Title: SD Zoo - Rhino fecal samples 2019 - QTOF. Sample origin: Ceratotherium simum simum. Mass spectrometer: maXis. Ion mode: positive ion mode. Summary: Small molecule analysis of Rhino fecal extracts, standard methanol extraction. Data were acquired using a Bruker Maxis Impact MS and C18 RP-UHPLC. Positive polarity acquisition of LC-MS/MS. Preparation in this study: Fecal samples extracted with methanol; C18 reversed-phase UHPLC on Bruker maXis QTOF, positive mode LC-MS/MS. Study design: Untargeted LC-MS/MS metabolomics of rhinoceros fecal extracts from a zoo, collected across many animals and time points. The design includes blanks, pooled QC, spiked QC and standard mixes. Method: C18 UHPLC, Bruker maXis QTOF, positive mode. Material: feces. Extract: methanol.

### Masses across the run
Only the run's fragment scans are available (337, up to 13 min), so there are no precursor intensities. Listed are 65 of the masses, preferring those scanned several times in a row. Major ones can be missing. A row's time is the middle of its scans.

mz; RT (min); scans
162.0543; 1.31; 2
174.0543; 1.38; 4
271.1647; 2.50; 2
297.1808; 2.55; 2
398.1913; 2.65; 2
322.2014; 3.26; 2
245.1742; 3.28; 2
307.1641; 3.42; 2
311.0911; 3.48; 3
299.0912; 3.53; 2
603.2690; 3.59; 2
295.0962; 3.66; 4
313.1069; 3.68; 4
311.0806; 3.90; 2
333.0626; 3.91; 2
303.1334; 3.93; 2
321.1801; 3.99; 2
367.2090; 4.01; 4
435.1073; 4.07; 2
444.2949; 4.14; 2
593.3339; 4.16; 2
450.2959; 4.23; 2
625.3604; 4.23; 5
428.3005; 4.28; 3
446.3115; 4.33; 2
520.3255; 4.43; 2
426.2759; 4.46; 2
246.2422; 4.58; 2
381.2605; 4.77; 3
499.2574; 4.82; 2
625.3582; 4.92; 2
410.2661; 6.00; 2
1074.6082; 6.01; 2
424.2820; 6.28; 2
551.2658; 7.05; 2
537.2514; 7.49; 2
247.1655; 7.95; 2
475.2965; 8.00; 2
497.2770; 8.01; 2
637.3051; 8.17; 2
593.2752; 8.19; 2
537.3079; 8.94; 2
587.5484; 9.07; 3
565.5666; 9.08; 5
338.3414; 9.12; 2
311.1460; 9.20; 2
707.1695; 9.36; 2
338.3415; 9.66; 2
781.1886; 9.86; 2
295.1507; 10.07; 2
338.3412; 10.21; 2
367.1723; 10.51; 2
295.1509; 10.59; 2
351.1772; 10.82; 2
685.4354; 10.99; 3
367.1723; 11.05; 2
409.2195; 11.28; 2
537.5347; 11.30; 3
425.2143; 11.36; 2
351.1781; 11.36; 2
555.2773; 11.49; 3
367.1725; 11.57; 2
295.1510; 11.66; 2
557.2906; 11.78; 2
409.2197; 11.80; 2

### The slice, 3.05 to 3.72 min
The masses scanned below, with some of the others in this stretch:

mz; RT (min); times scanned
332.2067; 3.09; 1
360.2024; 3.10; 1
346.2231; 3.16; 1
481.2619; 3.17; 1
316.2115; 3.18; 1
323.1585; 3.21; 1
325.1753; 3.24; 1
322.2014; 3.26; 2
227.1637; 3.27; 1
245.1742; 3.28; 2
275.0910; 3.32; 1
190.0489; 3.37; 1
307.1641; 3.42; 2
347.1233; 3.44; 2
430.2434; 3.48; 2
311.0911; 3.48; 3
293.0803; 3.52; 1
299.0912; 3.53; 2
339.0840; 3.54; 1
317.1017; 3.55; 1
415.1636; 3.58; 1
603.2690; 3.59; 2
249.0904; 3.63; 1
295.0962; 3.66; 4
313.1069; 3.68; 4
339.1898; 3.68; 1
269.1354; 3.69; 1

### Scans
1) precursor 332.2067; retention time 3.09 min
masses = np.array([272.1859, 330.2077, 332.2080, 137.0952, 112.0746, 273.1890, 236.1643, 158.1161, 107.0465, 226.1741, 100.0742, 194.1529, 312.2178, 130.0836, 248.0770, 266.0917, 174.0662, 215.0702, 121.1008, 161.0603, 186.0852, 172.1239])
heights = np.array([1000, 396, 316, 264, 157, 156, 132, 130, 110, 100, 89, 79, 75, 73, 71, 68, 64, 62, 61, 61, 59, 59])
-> Ion formula probably C16H30NO6+. This scan alone may not settle the call.
Peak assignments:
332.2080 = precursor
272.1859 = C14H26NO4+ (C2H4O2 lost)
236.1643 = C14H22NO2+
194.1529 = C12H20NO+
158.1161 = C8H16NO2+
137.0952 = C9H13O+
121.1008 = C9H13+
112.0746 = C6H10NO+
100.0742 = C5H10NO+

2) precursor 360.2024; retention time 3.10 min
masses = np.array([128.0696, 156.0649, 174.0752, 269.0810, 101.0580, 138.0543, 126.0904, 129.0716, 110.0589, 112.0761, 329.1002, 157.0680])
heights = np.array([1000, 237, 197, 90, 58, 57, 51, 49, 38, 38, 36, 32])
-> Likely formula C17H29NO7 ([M+H]+, ion C17H30NO7+). This scan alone may not settle the call.
Peak assignments:
174.0752 = C7H12NO4+
156.0649 = C7H10NO3+
138.0543 = C7H8NO2+
128.0696 = C6H10NO2+
126.0904 = C7H12NO+
101.0580 = C5H9O2+

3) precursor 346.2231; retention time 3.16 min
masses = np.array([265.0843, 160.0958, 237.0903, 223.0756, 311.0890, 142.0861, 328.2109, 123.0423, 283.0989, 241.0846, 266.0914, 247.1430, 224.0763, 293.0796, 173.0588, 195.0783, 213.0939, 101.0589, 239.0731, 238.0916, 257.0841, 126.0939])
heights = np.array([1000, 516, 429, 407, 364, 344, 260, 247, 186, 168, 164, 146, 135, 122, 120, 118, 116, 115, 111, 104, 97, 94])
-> Ion formula probably C17H32NO6+. This scan alone may not settle the call. Much of the strong signal is not assigned to this ion.

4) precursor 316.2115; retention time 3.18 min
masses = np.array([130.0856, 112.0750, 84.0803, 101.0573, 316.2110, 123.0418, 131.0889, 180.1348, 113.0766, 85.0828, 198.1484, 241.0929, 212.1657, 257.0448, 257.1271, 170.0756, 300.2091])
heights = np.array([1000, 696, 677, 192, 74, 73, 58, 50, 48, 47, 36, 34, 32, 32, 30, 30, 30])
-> Likely formula C16H29NO5 ([M+H]+, ion C16H30NO5+).
Peak assignments:
316.2110 = precursor
130.0856 = C6H12NO2+
112.0750 = C6H10NO+
84.0803 = C5H10N+

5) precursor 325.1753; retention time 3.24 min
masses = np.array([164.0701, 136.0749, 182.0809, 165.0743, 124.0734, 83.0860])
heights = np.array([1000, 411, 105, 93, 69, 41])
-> Ion formula probably C16H25N2O5+. This scan alone may not settle the call.
Peak assignments:
182.0809 = C9H12NO3+
164.0701 = C9H10NO2+
136.0749 = C8H10NO+
83.0860 = C6H11+

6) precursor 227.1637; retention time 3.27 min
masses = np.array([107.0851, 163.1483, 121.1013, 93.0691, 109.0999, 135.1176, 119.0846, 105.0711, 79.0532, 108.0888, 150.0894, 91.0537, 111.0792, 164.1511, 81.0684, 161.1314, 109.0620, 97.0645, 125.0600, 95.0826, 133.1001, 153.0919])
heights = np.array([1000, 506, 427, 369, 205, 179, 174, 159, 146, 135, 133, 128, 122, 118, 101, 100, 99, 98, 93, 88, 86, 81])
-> Likely formula C13H22O3 ([M+H]+, ion C13H23O3+).
Peak assignments:
163.1483 = C12H19+ (CH2O2 + H2O lost)
161.1314 = C12H17+
133.1001 = C10H13+
125.0600 = C7H9O2+
121.1013 = C9H13+
119.0846 = C9H11+
111.0792 = C7H11O+
109.0999 = C8H13+
107.0851 = C8H11+
97.0645 = C6H9O+
93.0691 = C7H9+
91.0537 = C7H7+
81.0684 = C6H9+
79.0532 = C6H7+

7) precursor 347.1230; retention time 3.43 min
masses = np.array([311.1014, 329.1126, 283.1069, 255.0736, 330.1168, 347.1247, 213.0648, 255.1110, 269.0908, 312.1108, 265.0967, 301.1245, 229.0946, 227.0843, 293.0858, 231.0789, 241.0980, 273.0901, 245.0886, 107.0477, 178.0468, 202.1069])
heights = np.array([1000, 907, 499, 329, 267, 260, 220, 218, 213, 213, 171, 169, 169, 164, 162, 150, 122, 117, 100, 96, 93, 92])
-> Likely formula C17H18N2O6 ([M+H]+, ion C17H19N2O6+).
Peak assignments:
347.1247 = precursor
329.1126 = C17H17N2O5+ (H2O lost)
311.1014 = C17H15N2O4+ (2 H2O lost)
283.1069 = C16H15N2O3+ (CH2O2 + H2O lost)
269.0908 = C15H13N2O3+ (C2H6O3 lost)
265.0967 = C16H13N2O2+
255.1110 = C15H15N2O2+ (C2H4O4 lost)
255.0736 = C14H11N2O3+ (C3H8O3 lost)
245.0886 = C13H13N2O3+
229.0946 = C13H13N2O2+
213.0648 = C12H9N2O2+
107.0477 = C7H7O+
Possible structures for C17H18N2O6 [M+H]+ (probability):
0.20 O=Cc1cc(CCC(=O)O)c(Cc2[nH]c(C=O)cc2CCC(=O)O)[nH]1
0.80 none of these

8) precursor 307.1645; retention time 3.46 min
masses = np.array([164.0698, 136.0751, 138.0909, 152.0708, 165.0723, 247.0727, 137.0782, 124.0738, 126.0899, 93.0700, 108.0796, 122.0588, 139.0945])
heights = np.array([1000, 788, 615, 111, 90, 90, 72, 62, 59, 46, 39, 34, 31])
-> Ion formula probably C16H23N2O4+. This scan alone may not settle the call.
Peak assignments:
164.0698 = C9H10NO2+
152.0708 = C8H10NO2+
138.0909 = C8H12NO+
136.0751 = C8H10NO+
126.0899 = C7H12NO+
124.0738 = C7H10NO+
93.0700 = C7H9+

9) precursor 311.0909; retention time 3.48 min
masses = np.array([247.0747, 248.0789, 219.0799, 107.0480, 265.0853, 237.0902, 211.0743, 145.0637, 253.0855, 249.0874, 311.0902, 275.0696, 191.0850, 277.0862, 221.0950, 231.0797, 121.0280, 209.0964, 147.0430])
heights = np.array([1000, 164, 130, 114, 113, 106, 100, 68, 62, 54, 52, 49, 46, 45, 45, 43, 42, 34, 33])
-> Likely formula C18H14O5 ([M+H]+, ion C18H15O5+).
Peak assignments:
311.0902 = precursor
275.0696 = C18H11O3+ (2 H2O lost)
265.0853 = C17H13O3+ (CH2O2 lost)
253.0855 = C16H13O3+ (C2H2O2 lost)
249.0874 = C17H13O2+ (CH2O3 lost)
247.0747 = C17H11O2+ (CH2O2 + H2O lost)
237.0902 = C16H13O2+ (C2H2O3 lost)
231.0797 = C17H11O+ (CH4O4 lost)
221.0950 = C16H13O+ (C2H2O4 lost)
219.0799 = C16H11O+ (C2H4O4 lost)
211.0743 = C14H11O2+
191.0850 = C15H11+
145.0637 = C10H9O+
121.0280 = C7H5O2+
107.0480 = C7H7O+

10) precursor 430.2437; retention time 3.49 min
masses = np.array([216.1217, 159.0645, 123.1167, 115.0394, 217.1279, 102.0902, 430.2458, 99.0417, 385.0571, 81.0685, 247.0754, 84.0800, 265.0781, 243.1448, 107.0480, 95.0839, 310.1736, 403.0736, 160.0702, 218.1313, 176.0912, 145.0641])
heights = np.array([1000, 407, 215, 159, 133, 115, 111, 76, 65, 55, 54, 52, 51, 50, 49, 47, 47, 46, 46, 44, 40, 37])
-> [M+H]+ of C21H35NO8, probably COC(=O)CCC(=O)OCCN1C(C)(C)CC(OC(=O)CCC(=O)OC)CC1(C)C.
Peak assignments:
216.1217 = C10H18NO4+
176.0912 = C7H14NO4+
159.0645 = C7H11O4+ (*CCOC(=O)CCC(=O)OC)
123.1167 = C9H15+
115.0394 = C5H7O3+ (*C(=O)CCC(=O)OC)
107.0480 = C7H7O+
102.0902 = C5H12NO+
95.0839 = C7H11+
84.0800 = C5H10N+ tetrahydropyridinium (piperidine type)
81.0685 = C6H9+
Possible structures for C21H35NO8 [M+H]+ (probability):
0.75 COC(=O)CCC(=O)OCCN1C(C)(C)CC(OC(=O)CCC(=O)OC)CC1(C)C
0.25 none of these

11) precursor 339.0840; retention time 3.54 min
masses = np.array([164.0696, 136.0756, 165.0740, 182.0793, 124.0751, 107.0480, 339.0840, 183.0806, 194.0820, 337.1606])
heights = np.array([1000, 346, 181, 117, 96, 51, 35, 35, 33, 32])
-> The ion is C17H16NaO6+. Another ion of the same compound would help confirm this. Much of the strong signal is not assigned to this ion.

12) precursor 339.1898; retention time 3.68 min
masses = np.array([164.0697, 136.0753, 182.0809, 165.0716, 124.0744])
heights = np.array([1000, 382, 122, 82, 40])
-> Ranked ion formulas (unconfirmed): C17H27N2O5+ 0.09. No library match.

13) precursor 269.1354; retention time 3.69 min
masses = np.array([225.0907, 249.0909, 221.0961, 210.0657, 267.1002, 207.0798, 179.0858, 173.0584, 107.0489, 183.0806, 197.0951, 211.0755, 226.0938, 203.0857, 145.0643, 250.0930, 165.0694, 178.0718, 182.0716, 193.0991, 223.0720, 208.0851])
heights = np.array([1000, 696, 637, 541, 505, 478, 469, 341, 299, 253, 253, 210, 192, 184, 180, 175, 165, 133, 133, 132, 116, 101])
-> Probably not a sample metabolite as such: calcium adduct ion, CaC12H25N2S+.

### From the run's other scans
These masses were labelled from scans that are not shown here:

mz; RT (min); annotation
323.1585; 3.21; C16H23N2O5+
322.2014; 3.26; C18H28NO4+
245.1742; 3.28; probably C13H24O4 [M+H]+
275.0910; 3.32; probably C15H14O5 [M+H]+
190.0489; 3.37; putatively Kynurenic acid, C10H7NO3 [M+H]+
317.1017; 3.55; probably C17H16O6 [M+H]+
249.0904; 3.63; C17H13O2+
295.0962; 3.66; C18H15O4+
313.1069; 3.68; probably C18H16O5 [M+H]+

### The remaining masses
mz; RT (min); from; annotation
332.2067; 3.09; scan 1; tentatively C16H30NO6+
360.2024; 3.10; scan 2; probably C17H29NO7 [M+H]+
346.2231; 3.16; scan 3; tentatively C17H32NO6+ (the spectrum may be mixed)
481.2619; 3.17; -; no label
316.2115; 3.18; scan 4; probably C16H29NO5 [M+H]+
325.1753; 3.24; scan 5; tentatively C16H25N2O5+
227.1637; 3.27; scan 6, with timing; probably [M+H-H2O]+ of the molecule that gives 245.1742 (C13H24O4)
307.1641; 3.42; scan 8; tentatively C16H23N2O4+
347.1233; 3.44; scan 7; probably C17H18N2O6 [M+H]+
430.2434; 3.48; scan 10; likely COC(=O)CCC(=O)OCCN1C(C)(C)CC(OC(=O)CCC(=O)OC)CC1(C)C, C21H35NO8 [M+H]+, usually a lab contaminant
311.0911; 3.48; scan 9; probably C18H14O5 [M+H]+
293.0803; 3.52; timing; probably [M+H-H2O]+ of the molecule that gives 311.0911 (C18H14O5)
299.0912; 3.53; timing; probably [M+H-H2O]+ of the molecule that gives 317.1017 (C17H16O6)
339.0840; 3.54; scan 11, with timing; probably [M+Na]+ of the molecule that gives 317.1017 (C17H16O6)
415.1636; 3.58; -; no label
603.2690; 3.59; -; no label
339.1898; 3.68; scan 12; no label
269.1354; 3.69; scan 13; probably a calcium adduct ion

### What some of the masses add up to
- At 3.28 min, 2 masses probably come from one molecule, C13H24O4: 245.1742 [M+H]+ and 227.1637 [M+H-H2O]+.
- At 3.48 min, 2 masses probably come from one molecule, C18H14O5: 311.0911 [M+H]+ and 293.0803 [M+H-H2O]+.
- At 3.55 min, 3 masses probably come from one molecule, C17H16O6: 317.1017 [M+H]+, 339.0840 [M+Na]+ and 299.0912 [M+H-H2O]+.